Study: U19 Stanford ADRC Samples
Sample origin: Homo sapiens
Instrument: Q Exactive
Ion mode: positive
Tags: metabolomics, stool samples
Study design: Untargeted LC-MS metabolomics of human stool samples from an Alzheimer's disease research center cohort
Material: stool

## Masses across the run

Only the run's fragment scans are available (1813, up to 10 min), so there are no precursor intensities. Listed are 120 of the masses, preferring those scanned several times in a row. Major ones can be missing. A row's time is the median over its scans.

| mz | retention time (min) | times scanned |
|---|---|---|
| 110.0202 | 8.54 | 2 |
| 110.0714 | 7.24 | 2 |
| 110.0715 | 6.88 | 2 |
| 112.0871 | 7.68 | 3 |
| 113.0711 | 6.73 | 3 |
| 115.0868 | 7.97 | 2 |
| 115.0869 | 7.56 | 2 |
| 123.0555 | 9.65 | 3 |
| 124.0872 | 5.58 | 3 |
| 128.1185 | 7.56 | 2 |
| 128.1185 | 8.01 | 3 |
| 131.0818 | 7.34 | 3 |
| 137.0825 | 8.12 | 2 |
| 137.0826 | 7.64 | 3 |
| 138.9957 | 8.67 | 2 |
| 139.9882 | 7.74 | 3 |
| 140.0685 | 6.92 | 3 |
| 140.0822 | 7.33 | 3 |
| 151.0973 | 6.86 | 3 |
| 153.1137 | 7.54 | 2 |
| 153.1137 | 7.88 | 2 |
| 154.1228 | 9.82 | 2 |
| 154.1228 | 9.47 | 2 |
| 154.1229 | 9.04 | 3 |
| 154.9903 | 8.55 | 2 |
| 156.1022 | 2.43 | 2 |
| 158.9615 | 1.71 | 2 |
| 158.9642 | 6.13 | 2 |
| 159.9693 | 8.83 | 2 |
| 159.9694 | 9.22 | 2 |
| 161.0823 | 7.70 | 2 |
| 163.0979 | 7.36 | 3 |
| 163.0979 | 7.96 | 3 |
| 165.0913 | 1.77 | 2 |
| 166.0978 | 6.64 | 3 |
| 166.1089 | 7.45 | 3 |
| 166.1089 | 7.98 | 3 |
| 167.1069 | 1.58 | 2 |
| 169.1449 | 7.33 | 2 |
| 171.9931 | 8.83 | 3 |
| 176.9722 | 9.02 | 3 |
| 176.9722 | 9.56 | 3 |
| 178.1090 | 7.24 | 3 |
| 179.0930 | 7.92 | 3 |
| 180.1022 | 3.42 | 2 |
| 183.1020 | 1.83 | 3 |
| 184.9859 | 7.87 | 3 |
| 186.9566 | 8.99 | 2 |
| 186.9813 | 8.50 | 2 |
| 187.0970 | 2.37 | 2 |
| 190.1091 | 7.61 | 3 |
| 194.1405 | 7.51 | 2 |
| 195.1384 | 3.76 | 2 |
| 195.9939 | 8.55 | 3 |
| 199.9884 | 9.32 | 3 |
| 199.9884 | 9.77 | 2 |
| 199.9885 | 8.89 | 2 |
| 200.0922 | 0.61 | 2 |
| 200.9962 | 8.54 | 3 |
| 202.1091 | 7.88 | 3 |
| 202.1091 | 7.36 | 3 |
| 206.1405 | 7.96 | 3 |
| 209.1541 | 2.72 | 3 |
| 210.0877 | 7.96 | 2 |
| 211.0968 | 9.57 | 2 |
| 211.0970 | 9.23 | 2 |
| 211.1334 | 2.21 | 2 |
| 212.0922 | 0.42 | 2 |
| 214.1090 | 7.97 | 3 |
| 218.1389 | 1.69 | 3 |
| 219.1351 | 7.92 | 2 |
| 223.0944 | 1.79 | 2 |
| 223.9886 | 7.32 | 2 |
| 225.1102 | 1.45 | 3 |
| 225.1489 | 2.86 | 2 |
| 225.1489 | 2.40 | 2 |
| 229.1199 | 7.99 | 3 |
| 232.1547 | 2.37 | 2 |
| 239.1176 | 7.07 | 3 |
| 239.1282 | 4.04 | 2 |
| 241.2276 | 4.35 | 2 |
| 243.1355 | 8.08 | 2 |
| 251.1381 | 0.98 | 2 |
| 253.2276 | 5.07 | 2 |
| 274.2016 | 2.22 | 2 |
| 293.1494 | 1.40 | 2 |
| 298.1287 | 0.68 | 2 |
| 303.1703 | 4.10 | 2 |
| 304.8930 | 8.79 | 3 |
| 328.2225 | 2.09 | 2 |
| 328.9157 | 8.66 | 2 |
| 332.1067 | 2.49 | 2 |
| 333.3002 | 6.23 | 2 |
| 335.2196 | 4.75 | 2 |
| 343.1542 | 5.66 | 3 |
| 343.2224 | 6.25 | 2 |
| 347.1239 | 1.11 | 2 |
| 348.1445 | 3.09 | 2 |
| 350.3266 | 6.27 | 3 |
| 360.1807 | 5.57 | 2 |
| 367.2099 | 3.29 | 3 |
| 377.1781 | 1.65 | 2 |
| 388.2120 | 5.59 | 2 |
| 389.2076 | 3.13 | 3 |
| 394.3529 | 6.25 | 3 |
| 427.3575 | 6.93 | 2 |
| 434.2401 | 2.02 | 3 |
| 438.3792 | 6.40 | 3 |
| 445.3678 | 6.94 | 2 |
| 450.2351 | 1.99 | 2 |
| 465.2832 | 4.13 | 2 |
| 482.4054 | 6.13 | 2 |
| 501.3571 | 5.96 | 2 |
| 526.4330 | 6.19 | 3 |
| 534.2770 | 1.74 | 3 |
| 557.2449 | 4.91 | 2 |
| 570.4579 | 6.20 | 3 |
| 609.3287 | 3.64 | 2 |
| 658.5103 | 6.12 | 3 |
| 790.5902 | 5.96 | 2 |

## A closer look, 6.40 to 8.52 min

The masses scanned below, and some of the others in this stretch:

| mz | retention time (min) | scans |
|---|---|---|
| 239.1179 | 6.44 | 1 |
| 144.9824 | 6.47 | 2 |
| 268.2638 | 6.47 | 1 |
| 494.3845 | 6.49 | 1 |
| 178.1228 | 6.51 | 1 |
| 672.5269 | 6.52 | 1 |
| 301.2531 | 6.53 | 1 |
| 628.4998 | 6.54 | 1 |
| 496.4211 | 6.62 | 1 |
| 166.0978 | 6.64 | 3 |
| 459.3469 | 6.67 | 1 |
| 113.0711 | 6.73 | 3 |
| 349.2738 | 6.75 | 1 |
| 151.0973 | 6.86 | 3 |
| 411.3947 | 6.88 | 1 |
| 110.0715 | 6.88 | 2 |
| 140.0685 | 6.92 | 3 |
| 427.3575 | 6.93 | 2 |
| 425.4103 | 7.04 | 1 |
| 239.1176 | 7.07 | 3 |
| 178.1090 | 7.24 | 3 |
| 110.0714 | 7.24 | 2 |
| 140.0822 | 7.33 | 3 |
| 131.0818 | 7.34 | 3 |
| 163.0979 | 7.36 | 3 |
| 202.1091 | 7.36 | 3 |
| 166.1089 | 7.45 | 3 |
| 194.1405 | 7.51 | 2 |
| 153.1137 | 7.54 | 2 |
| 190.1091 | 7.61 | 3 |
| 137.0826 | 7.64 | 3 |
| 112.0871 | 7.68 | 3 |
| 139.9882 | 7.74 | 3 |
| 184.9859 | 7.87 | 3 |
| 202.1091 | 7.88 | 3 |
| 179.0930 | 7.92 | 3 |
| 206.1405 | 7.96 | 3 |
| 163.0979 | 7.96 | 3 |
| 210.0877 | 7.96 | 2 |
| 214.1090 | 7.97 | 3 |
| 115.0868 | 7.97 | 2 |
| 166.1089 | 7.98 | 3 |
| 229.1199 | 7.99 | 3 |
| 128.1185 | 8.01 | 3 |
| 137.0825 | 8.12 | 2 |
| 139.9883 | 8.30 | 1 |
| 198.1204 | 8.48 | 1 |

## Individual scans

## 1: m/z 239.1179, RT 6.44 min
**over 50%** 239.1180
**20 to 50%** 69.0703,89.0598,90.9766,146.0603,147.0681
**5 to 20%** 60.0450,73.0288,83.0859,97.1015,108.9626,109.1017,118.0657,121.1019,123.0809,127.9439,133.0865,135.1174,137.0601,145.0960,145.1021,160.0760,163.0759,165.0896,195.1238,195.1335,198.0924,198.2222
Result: Ion formula probably C15H15N2O+. The call may need more than this one scan.

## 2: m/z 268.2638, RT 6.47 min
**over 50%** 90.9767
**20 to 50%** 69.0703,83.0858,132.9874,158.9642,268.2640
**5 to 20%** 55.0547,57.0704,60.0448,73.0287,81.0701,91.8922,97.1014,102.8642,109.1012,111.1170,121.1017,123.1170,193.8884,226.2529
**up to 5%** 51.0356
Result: Ion formula probably C17H34NO+.

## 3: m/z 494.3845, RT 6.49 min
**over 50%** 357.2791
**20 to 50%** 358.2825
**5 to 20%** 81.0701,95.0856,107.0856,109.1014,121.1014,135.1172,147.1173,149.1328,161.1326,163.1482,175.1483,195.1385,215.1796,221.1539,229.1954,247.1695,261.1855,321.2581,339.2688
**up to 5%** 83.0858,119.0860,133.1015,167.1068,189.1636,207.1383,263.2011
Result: Ion C29H52NO5+, likely [M+NH4]+ of C29H48O5; structure open. Some main peaks are unassigned, so the spectrum may be mixed.

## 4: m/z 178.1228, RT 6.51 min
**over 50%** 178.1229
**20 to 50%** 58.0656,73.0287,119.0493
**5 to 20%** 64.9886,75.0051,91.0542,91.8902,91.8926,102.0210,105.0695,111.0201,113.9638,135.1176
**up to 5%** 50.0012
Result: Composition C11H16NO+; not identified further.

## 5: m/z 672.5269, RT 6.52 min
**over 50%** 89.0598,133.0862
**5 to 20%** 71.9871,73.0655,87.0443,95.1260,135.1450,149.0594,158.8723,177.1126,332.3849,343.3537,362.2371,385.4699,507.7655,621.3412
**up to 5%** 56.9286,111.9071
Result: [M+NH4]+ of C34H70O11; a weak lead is CCCCCCCCCCCCCCOCCOCCOCCOCCOCCOCCOCCOCCOCCOCCO or something close to it. (p = 0.65). Class: Organooxygen compounds.
Annotated peaks:
73.0655 C4H9O+
87.0443 C4H7O2+
89.0598 C4H9O2+
133.0862 C6H13O3+
149.0594 C9H9O2+
177.1126 C8H17O4+

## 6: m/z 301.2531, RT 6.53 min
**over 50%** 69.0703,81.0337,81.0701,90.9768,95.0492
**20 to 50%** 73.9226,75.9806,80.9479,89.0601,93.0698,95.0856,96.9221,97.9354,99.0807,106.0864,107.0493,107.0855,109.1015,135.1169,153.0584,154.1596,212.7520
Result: Ion C21H33O+, likely [M+H]+ of C21H32O; structure open. (p = 0.76).
Annotated peaks:
69.0703 C5H9+
81.0337 C5H5O+
81.0701 C6H9+
93.0698 C7H9+
95.0492 C6H7O+
95.0856 C7H11+
99.0807 C6H11O+
107.0493 C7H7O+
107.0855 C8H11+
109.1015 C8H13+
135.1169 C10H15+
Ranked candidates for C21H32O [M+H]+:
Allylestrenol, C=CCC1(O)CCC2C3CCC4=CCCCC4C3CCC21C (0.38)
CCC1CCC2C3CCC4CC=CCC4(C=O)C3CCC12C (0.05)
CC=C1CCC2C3CCC4CC(O)CCC4(C)C3=CCC12C (0.04)
other (0.53)

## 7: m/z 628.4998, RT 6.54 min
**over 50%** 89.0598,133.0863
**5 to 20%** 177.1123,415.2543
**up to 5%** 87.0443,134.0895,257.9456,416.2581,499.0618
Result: [M+NH4]+ of C32H66O10; a weak lead is CCCCCCCCCCCCCCOCCOCCOCCOCCOCCOCCOCCOCCOCCO or something close to it. (p = 0.66). Class: Organooxygen compounds.
Annotated peaks:
89.0598 C4H9O2+
133.0863 C6H13O3+
177.1123 C8H17O4+
415.2543 C18H39O10+

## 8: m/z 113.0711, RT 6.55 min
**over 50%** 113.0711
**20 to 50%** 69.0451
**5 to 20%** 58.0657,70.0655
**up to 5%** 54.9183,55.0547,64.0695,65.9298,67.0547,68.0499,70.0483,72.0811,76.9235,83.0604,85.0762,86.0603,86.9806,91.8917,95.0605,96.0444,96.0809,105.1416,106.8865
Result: Ion C5H9N2O+, likely [M+H]+ of C5H8N2O; structure open. (p = 0.81).
Annotated peaks:
55.0547 C4H7+
58.0657 C3H8N+
68.0499 C4H6N+
69.0451 C3H5N2+
70.0655 C4H8N+
83.0604 C4H7N2+
85.0762 C4H9N2+
86.0603 C4H8NO+
95.0605 C5H7N2+
96.0444 C5H6NO+
113.0711 C5H9N2O+ (precursor)
Ranked candidates for C5H8N2O [M+H]+:
OCCn1ccnc1 (0.24)
other (0.76)

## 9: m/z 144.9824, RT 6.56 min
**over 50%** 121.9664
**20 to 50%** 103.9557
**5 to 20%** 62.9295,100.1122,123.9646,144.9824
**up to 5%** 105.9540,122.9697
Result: Reads as inorganic or metal-containing ion. (p = 0.80)

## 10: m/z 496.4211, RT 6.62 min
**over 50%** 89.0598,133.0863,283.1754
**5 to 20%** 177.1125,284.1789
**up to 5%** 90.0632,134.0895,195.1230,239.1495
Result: Ion C26H58NO7+, likely [M+NH4]+ of C26H54O7; structure open. (p = 0.92).
Annotated peaks:
283.1754 C12H27O7+

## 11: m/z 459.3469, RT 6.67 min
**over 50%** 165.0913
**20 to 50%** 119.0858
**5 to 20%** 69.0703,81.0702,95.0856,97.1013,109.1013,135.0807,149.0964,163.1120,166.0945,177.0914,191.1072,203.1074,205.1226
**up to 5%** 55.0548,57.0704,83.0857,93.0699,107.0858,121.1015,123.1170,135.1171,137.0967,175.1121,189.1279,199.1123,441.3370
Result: Composition C29H47O4+; not identified further. (p = 1.00). Class: Prenol lipids.
Annotated peaks:
57.0704 C4H9+
69.0703 C5H9+
81.0702 C6H9+
83.0857 C6H11+
93.0699 C7H9+
95.0856 C7H11+
97.1013 C7H13+
107.0858 C8H11+
109.1013 C8H13+
119.0858 C9H11+
123.1170 C9H15+
135.0807 C9H11O+
149.0964 C10H13O+
163.1120 C11H15O+
165.0913 C10H13O2+
175.1121 C12H15O+
177.0914 C11H13O2+
191.1072 C12H15O2+
203.1074 C13H15O2+
205.1226 C13H17O2+
441.3370 C29H45O3+

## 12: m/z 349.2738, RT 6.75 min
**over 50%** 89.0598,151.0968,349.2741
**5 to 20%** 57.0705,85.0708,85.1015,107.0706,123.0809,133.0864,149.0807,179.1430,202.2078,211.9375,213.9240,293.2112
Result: Ion C22H37O3+, likely [M+H]+ of C22H36O3; structure open. A better scan would help confirm this. (p = 0.78).
Annotated peaks:
57.0705 C4H9+
85.1015 C6H13+
107.0706 C4H11O3+
123.0809 C8H11O+
179.1430 C12H19O+
293.2112 C18H29O3+
349.2741 C22H37O3+ (precursor)
Ranked candidates for C22H36O3 [M+H]+:
12,15-Epoxy-13,14-dimethyleicosa-10,12,14-trienoic acid, CCCCCc1oc(C=CCCCCCCCCC(=O)O)c(C)c1C (0.33)
CC1(C)CCCC(C)(C)C23OOC12C12OC31C(C)(C)CCCC2(C)C (0.04)
other (0.63)

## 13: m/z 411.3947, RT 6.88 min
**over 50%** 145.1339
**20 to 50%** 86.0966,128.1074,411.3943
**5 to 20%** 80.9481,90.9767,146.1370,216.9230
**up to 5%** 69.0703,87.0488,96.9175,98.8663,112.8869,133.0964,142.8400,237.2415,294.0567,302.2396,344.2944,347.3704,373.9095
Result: Small ions: 145.1339 C7H17N2O+, 128.1074 C7H14NO+, 86.0966 C5H12N+. Formula candidates: C25H51N2O2+ 0.32. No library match.

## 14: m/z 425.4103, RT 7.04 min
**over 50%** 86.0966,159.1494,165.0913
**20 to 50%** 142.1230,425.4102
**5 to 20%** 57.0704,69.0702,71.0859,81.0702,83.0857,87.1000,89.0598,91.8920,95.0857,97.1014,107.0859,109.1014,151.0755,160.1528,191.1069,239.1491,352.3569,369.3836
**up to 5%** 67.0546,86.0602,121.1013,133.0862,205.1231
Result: Formula candidates: C26H53N2O2+ 0.60. Top candidate: [M+H]+ of C26H52N2O2. Under C26H53N2O2+: fragments: 369.3836 C23H49N2O+, 352.3569 C23H46NO+, 165.0913 C10H13O2+, 159.1494 C8H19N2O+, 151.0755 C9H11O2+, 142.1230 C8H16NO+, 121.1013 C9H13+, 109.1014 C8H13+, 107.0859 C8H11+, 97.1014 C7H13+, 95.0857 C7H11+, 86.0966 C5H12N+, 86.0602 C4H8NO+, 83.0857 C6H11+, 81.0702 C6H9+, 71.0859 C5H11+, 69.0702 C5H9+, 67.0546 C5H7+, 57.0704 C4H9+. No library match.

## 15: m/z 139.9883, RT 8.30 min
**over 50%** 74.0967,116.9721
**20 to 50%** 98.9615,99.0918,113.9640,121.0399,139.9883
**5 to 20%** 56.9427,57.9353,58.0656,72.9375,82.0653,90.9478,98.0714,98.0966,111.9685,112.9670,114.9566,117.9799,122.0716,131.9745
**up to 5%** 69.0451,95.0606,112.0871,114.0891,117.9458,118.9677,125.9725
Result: Reads as inorganic or metal-containing ion. (p = 0.80)

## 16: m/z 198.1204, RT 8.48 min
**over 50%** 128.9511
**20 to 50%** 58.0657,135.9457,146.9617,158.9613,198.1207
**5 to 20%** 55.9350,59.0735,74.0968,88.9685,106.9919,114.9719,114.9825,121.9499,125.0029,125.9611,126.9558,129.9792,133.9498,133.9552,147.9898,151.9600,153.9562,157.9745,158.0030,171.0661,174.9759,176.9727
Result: Small ions: 74.0968 C4H12N+, 58.0657 C3H8N+. No formula scored well. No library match.

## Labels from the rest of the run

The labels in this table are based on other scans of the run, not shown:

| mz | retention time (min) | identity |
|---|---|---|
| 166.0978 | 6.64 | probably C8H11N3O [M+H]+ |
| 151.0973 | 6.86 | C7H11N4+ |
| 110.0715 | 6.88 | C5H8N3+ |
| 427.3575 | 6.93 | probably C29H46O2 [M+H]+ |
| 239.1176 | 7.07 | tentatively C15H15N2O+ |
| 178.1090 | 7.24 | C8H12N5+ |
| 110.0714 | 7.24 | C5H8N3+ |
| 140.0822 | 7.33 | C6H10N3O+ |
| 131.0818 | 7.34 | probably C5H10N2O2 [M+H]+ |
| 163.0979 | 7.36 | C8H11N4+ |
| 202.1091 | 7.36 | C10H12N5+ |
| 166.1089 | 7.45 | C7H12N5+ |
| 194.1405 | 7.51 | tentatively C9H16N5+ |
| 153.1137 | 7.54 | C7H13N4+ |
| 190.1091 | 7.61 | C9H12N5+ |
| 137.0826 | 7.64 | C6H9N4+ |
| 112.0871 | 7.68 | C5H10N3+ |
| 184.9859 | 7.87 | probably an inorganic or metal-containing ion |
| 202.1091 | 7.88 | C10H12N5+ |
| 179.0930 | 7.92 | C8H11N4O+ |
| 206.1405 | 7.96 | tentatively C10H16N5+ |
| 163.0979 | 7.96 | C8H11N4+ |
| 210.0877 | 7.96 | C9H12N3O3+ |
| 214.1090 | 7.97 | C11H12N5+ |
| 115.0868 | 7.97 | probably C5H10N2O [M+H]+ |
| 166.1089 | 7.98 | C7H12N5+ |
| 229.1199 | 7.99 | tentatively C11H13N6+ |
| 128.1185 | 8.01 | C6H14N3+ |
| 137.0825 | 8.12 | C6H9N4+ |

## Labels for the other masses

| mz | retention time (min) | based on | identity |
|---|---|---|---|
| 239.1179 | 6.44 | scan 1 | tentatively C15H15N2O+ |
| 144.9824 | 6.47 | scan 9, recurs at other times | probably an inorganic or metal-containing ion (perhaps background, or a peak's tail) |
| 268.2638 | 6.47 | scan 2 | tentatively C17H34NO+ |
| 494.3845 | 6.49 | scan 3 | probably C29H48O5 [M+NH4]+ (the spectrum may be mixed) |
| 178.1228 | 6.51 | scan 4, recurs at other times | probably C11H16NO+ (perhaps background, or a peak's tail) |
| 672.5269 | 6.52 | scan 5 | tentatively CCCCCCCCCCCCCCOCCOCCOCCOCCOCCOCCOCCOCCOCCOCCO or an isomer, C34H70O11 [M+NH4]+, usually a lab contaminant |
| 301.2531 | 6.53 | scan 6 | probably C21H32O [M+H]+ |
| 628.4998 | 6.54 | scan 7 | tentatively CCCCCCCCCCCCCCOCCOCCOCCOCCOCCOCCOCCOCCOCCO or an isomer, C32H66O10 [M+NH4]+, usually a lab contaminant |
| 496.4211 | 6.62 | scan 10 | probably C26H54O7 [M+NH4]+, in a PEG-type series, so probably a contaminant |
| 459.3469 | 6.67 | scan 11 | C29H47O4+ |
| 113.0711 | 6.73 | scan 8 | probably C5H8N2O [M+H]+ |
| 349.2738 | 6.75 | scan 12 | probably C22H36O3 [M+H]+ |
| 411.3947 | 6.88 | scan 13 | not assigned |
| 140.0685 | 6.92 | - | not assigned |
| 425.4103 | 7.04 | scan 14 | not assigned |
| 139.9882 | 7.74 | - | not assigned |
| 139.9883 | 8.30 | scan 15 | probably an inorganic or metal-containing ion |
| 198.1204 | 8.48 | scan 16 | not assigned |